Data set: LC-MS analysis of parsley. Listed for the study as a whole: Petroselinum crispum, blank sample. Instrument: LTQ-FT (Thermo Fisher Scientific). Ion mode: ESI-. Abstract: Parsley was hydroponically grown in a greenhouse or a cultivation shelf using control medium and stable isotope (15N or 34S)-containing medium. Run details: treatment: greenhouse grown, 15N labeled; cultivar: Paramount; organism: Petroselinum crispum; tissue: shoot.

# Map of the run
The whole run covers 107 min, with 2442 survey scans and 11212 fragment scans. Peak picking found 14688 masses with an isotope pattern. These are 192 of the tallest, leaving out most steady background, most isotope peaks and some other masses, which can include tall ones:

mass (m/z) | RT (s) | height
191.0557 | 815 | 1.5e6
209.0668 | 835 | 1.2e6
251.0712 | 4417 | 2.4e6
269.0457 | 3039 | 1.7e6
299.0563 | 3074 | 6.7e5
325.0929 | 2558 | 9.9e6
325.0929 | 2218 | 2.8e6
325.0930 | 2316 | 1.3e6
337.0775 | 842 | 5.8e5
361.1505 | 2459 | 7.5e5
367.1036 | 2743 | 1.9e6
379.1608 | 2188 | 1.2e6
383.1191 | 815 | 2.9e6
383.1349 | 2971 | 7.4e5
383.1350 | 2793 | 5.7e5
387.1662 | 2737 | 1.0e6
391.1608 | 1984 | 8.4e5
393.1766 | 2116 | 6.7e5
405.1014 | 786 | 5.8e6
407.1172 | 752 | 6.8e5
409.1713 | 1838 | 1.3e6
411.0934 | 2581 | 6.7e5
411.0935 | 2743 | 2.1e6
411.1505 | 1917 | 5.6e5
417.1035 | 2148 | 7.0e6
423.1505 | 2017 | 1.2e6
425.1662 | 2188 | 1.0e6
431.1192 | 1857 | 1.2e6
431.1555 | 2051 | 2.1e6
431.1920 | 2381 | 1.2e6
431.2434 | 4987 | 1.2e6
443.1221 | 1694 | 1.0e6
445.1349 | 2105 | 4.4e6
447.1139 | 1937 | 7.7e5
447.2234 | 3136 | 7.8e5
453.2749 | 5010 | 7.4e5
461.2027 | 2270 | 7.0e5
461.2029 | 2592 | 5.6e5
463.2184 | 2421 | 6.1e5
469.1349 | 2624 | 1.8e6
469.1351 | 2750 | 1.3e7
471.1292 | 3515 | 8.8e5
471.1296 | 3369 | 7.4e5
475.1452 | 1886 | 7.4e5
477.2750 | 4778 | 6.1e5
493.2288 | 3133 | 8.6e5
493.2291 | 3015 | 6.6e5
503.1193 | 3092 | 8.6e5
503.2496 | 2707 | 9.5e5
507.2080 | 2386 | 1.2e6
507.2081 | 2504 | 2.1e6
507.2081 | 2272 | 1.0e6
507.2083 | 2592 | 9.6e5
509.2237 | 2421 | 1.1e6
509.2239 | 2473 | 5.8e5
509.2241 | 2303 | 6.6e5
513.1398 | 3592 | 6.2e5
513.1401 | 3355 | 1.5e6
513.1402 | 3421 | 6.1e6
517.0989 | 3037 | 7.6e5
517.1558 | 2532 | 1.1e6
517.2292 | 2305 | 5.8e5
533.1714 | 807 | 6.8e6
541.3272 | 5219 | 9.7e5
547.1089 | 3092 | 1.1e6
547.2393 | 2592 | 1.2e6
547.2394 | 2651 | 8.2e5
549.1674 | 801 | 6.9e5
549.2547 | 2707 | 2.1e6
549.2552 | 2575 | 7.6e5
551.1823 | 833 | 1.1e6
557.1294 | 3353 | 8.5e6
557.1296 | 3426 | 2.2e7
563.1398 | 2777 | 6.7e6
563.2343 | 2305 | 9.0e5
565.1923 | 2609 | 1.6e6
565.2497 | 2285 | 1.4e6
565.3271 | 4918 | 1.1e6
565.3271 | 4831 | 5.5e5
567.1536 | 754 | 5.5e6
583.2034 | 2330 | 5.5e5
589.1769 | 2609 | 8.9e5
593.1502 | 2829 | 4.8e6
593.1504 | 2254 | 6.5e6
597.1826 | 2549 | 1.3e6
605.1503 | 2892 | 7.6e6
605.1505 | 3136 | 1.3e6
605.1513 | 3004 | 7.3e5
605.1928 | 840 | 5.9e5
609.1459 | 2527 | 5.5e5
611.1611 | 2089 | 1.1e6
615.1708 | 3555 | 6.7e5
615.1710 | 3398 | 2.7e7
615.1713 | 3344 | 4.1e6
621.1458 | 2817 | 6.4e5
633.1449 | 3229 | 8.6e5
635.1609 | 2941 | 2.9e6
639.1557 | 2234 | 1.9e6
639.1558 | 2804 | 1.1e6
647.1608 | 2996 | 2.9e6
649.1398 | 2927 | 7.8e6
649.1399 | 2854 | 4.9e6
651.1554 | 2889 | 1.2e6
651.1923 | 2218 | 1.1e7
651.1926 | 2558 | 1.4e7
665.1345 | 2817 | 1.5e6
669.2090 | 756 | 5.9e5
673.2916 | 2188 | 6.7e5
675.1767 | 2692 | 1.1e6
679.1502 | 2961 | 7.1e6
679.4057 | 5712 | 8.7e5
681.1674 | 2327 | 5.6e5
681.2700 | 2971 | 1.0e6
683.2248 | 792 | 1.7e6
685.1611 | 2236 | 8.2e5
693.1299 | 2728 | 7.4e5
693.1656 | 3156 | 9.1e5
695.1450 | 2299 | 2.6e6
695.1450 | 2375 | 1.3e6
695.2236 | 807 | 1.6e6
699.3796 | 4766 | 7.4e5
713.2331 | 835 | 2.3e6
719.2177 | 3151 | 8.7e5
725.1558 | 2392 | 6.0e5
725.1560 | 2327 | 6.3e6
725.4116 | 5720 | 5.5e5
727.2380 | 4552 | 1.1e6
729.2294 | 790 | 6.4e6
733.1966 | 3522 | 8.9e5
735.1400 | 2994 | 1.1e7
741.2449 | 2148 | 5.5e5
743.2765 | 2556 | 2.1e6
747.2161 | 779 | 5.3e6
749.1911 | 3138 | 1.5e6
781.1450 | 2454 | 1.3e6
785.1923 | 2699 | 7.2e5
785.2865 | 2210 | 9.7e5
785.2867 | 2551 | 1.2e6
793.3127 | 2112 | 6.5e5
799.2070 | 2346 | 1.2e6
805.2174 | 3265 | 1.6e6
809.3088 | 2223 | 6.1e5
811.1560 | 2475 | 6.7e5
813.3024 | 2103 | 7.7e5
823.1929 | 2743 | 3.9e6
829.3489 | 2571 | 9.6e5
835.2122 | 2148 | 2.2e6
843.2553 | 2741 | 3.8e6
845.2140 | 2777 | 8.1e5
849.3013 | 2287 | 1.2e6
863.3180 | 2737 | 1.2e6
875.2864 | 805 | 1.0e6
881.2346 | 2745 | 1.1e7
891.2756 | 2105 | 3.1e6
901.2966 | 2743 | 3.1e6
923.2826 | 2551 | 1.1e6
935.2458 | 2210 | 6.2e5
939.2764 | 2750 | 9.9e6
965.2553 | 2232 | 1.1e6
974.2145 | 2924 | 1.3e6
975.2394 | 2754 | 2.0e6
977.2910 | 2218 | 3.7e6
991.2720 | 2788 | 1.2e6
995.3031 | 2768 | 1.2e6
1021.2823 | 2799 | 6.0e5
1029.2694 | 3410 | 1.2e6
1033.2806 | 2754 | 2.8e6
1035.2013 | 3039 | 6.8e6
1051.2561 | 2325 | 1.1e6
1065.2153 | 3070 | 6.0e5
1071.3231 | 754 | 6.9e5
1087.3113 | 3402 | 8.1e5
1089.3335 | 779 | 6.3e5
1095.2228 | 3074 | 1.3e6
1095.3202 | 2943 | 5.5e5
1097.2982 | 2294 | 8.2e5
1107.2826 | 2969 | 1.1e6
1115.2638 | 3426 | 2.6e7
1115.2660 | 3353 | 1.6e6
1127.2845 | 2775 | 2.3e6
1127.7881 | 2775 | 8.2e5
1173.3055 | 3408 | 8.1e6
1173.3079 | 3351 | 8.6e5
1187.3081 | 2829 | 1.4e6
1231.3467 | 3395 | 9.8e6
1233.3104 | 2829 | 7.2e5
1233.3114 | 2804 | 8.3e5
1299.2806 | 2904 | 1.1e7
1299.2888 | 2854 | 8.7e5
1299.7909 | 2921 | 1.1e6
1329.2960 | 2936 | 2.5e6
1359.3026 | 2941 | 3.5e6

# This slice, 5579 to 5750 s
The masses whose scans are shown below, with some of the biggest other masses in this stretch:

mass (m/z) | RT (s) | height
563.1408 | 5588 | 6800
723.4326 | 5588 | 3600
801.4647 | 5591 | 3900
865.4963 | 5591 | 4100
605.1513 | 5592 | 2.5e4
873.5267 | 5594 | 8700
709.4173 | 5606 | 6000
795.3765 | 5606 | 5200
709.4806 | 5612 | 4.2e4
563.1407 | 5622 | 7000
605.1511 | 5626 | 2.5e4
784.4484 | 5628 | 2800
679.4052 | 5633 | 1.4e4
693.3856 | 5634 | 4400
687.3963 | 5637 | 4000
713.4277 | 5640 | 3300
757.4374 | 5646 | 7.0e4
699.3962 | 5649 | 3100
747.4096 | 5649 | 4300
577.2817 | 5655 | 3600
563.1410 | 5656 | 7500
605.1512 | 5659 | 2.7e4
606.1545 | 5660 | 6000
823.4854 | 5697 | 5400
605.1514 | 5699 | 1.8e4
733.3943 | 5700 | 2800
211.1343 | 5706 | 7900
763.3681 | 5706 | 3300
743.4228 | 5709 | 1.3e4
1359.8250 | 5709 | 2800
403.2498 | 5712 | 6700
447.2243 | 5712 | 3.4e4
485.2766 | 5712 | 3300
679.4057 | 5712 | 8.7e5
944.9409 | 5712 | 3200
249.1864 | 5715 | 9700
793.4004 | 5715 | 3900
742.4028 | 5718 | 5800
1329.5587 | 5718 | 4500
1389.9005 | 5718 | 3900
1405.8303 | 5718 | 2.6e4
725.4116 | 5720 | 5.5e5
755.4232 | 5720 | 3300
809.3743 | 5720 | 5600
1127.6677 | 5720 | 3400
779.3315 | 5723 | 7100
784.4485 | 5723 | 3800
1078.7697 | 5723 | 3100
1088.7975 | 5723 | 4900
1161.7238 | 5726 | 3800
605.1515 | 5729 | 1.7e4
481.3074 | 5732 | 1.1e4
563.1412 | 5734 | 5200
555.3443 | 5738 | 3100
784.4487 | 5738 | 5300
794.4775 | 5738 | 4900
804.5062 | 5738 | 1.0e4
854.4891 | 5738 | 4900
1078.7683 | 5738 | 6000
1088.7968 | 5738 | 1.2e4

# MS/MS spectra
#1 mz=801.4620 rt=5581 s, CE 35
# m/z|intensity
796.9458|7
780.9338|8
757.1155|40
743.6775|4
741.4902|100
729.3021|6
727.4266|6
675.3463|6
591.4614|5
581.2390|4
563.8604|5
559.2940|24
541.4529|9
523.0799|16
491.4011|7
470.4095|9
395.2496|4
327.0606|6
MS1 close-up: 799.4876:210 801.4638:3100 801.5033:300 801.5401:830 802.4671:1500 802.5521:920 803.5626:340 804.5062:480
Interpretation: Best ion formula, uncertain: C41H69O15-. A better scan would help confirm this. Much of the strong signal is not assigned to this ion.

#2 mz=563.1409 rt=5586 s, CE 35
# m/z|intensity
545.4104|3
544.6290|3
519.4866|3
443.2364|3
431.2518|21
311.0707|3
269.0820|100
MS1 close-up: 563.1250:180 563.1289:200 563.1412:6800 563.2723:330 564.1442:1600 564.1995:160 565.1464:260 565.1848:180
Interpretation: Best ion formula, uncertain: C26H27O14-.
Peak assignments: 269.0820: C16H13O4-

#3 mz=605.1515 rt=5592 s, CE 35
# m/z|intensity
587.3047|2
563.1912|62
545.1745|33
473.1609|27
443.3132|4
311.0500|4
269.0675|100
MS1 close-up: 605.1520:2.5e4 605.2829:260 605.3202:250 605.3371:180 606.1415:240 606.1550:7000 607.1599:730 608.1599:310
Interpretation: Best ion formula, uncertain: C28H29O15-. A better scan would help confirm this. Much of the strong signal is not assigned to this ion.

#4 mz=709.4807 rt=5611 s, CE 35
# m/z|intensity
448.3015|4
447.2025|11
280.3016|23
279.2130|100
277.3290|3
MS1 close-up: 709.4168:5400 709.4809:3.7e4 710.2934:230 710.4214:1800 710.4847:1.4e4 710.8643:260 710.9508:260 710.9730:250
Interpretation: Best ion formula, uncertain: C40H70O8P-. A better scan would help confirm this.
Peak assignments: 279.2130: C21H27-
Chance of each structure for C40H71O8P [M-H]-: CCCCC=CCC=CCCCCCCCC(=O)OCC(COP(=O)(O)OCC)OC(=O)CCCCCCCC=CCC=CCCCCC: 7%; CCCCCC=CCC=CCCCCCCCC(=O)OCC(COP(=O)(O)OC)OC(=O)CCCCCCCC=CCC=CCCCCC: 4%; other: 89%

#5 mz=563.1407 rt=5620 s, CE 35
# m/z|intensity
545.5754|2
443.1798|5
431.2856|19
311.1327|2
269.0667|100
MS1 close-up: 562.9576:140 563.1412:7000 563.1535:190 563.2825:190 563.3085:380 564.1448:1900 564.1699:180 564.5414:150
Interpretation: Best ion formula, uncertain: C26H27O14-. A better scan would help confirm this.
Peak assignments: 269.0667: C12H13O7-

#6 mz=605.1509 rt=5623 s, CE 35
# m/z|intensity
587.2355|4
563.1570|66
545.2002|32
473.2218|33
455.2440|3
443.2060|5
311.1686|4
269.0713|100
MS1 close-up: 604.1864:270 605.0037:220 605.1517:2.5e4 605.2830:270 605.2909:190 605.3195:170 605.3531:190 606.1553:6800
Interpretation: Best ion formula, uncertain: C28H29O15-. A better scan would help confirm this. Much of the strong signal is not assigned to this ion.

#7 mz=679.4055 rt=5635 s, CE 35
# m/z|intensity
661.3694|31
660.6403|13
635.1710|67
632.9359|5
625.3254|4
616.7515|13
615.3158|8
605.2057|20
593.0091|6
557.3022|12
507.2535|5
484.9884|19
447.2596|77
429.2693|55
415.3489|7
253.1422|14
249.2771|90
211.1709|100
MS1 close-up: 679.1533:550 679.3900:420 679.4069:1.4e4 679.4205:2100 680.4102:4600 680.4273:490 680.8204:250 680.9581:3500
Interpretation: Best ion formula, uncertain: C37H59O11-.

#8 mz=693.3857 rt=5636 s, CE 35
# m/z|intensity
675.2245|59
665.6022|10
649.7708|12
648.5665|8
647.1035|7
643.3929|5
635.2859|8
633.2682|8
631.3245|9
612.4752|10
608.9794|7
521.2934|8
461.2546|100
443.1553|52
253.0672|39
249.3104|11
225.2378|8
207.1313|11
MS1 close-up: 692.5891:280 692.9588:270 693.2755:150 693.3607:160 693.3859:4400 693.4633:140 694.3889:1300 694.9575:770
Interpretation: Best ion formula, uncertain: C37H57O12-.
Peak assignments: 461.2546: C26H37O7-; 443.1553: C20H27O11-

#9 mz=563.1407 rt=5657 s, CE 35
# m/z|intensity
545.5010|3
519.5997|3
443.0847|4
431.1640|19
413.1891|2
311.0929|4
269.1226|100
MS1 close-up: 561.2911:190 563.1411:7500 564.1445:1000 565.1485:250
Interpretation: Composition C26H27O14-; not identified further. A better scan would help confirm this.

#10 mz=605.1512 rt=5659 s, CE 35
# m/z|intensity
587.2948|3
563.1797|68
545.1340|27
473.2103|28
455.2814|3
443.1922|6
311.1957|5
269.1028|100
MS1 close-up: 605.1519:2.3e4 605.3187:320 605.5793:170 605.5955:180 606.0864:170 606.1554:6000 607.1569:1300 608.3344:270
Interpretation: Best ion formula, uncertain: C28H29O15-. A better scan would help confirm this.

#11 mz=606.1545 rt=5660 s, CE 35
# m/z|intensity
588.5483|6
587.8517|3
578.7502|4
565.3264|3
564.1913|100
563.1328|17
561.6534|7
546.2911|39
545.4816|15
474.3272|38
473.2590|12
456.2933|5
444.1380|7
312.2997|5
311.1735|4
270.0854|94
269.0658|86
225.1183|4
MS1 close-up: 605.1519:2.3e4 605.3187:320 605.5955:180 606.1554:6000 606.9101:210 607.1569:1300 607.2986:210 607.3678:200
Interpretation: Best ion formula, uncertain: C28H29O15-. What was isolated is the M+1 isotope of that ion.

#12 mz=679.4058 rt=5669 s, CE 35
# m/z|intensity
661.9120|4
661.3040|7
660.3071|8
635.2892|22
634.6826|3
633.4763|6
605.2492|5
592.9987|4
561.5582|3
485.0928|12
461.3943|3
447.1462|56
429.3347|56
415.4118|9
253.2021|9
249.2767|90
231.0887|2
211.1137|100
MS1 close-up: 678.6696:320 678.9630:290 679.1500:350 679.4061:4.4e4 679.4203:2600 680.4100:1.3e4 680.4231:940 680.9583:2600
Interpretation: Best ion formula, uncertain: C37H59O11-. Another ion of the same compound would help confirm this. Much of the strong signal is not assigned to this ion.

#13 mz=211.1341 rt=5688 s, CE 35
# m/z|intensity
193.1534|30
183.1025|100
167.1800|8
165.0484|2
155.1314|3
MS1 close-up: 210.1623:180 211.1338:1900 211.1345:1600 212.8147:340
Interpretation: Composition C12H19O3-; not identified further.
Peak assignments: 183.1025: C10H15O3- (C2H4 lost)

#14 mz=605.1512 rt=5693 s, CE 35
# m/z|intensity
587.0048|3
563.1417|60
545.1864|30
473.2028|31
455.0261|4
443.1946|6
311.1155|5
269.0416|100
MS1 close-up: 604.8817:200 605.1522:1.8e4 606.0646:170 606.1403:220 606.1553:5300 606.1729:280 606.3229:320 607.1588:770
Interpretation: Best ion formula, uncertain: C28H29O15-. A better scan would help confirm this.

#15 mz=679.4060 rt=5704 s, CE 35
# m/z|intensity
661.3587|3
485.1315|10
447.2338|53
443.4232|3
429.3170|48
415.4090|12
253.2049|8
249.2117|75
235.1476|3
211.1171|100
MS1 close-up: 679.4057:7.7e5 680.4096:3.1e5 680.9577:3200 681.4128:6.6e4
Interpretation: Best ion formula, uncertain: C37H59O11-. Another ion of the same compound would help confirm this. Much of the strong signal is not assigned to this ion.

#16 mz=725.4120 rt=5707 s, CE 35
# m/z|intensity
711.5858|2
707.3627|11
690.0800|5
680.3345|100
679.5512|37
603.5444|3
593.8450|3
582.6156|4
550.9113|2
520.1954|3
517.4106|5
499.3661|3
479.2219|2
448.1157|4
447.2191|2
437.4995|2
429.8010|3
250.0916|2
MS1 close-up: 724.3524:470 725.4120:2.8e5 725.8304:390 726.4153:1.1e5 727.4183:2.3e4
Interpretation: Best ion formula, uncertain: C38H61O13-.

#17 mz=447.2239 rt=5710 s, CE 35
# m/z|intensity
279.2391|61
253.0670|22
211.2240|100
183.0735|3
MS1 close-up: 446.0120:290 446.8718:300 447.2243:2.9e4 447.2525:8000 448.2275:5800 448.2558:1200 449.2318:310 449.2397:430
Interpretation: Composition C21H35O10-; not identified further. A better scan would help confirm this. Much of the strong signal is not assigned to this ion.

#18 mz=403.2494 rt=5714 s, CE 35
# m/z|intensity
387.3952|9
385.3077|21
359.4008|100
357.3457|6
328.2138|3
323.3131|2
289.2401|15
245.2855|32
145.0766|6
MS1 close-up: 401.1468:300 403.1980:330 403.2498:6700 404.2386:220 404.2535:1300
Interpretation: Best ion formula, uncertain: C24H35O5-. A better scan would help confirm this. Much of the strong signal is not assigned to this ion.

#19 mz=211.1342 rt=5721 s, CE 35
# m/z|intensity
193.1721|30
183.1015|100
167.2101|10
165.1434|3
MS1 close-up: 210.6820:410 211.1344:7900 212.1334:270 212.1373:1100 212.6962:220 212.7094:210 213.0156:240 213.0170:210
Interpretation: Best ion formula, uncertain: C12H19O3-.

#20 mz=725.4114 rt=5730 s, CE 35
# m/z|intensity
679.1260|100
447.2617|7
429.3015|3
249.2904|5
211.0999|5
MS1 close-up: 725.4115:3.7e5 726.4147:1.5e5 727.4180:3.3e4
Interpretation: Best ion formula, uncertain: C38H61O13-. Much of the strong signal is not assigned to this ion.

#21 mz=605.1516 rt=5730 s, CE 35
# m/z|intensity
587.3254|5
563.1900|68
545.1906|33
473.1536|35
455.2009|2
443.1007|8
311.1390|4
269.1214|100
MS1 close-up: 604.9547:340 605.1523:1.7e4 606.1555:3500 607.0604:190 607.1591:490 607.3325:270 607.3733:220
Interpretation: Best ion formula, uncertain: C28H29O15-. A better scan would help confirm this. Much of the strong signal is not assigned to this ion.

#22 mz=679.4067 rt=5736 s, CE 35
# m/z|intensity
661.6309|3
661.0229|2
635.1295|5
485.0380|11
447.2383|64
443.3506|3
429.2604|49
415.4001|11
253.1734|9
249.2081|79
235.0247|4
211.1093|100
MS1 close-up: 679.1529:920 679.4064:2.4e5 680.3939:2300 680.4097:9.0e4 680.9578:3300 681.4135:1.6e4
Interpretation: Best ion formula, uncertain: C37H59O11-. A better scan would help confirm this. Much of the strong signal is not assigned to this ion.

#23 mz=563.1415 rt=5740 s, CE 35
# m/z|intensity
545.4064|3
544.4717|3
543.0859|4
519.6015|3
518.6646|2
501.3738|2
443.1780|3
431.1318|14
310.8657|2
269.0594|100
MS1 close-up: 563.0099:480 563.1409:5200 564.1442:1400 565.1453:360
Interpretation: Tentative formulas, best first: C18H33N2O14P2- 0.09.

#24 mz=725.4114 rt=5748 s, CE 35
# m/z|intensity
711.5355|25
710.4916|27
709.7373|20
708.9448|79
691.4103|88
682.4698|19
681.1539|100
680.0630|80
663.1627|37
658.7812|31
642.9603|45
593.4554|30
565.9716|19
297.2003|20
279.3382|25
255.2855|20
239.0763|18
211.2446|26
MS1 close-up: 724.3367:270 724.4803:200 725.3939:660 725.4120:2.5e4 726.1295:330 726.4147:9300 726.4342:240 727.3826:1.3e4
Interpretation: Best ion formula, uncertain: C38H61O13-. Much of the strong signal is not assigned to this ion.

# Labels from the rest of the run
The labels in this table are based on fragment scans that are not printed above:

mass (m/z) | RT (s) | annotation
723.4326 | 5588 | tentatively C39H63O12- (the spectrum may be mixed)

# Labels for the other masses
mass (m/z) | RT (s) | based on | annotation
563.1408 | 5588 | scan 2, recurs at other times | tentatively C26H27O14- (perhaps background, or a peak's tail)
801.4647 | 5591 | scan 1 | tentatively C41H69O15- (the spectrum may be mixed)
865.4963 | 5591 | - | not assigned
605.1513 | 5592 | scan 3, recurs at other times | tentatively C28H29O15- (the spectrum may be mixed) (perhaps background, or a peak's tail)
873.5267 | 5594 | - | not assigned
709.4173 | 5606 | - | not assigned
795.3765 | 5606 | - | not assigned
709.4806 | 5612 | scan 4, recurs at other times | tentatively C40H70O8P- (perhaps background, or a peak's tail)
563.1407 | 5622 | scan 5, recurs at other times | tentatively C26H27O14- (perhaps background, or a peak's tail)
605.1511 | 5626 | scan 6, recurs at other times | tentatively C28H29O15- (the spectrum may be mixed) (perhaps background, or a peak's tail)
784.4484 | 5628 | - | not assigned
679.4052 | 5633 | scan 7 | tentatively C37H59O11-
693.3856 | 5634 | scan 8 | tentatively C37H57O12-
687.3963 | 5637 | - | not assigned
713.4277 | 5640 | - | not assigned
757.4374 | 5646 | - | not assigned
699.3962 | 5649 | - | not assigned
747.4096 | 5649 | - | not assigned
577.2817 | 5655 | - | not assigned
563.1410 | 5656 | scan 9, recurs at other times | probably C26H27O14- (perhaps background, or a peak's tail)
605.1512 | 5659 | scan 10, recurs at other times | tentatively C28H29O15- (perhaps background, or a peak's tail)
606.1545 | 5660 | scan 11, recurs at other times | perhaps an isotope peak of C28H29O15- (perhaps background, or a peak's tail)
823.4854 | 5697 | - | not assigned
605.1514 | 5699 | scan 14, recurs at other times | tentatively C28H29O15- (perhaps background, or a peak's tail)
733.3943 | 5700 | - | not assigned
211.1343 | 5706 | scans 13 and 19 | C12H19O3-
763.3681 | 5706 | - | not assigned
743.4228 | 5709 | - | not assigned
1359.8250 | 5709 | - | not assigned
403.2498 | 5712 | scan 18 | tentatively C24H35O5- (the spectrum may be mixed)
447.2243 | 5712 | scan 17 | probably C21H35O10- (the spectrum may be mixed)
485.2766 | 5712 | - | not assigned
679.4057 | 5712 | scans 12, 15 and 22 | tentatively C37H59O11- (the spectrum may be mixed), which with 742.4028 and 793.4004 fits [M-H]- of C37H60O11
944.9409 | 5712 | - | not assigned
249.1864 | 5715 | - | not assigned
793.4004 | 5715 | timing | probably [M+CF3COO]- of the molecule that gives 679.4057 (tentatively C37H60O11)
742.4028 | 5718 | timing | probably [M+NO3]- of the molecule that gives 679.4057 (tentatively C37H60O11)
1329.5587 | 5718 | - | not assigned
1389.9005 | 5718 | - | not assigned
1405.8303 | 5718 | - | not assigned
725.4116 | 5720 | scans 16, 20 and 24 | tentatively C38H61O13-
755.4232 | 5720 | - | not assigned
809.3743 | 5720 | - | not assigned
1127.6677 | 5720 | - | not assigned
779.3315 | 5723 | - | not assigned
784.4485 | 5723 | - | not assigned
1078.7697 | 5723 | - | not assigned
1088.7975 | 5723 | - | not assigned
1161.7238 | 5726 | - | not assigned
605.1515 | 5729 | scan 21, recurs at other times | tentatively C28H29O15- (the spectrum may be mixed) (perhaps background, or a peak's tail)
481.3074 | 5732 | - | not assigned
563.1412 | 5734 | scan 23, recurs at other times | not assigned (perhaps background, or a peak's tail)
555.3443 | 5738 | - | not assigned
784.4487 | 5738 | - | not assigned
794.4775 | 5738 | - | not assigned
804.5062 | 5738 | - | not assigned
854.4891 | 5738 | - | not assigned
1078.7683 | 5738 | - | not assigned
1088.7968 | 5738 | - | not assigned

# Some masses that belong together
- At 5712 s, 3 masses probably come from one molecule, C37H60O11: 679.4057 [M-H]-, 742.4028 [M+NO3]- and 793.4004 [M+CF3COO]-.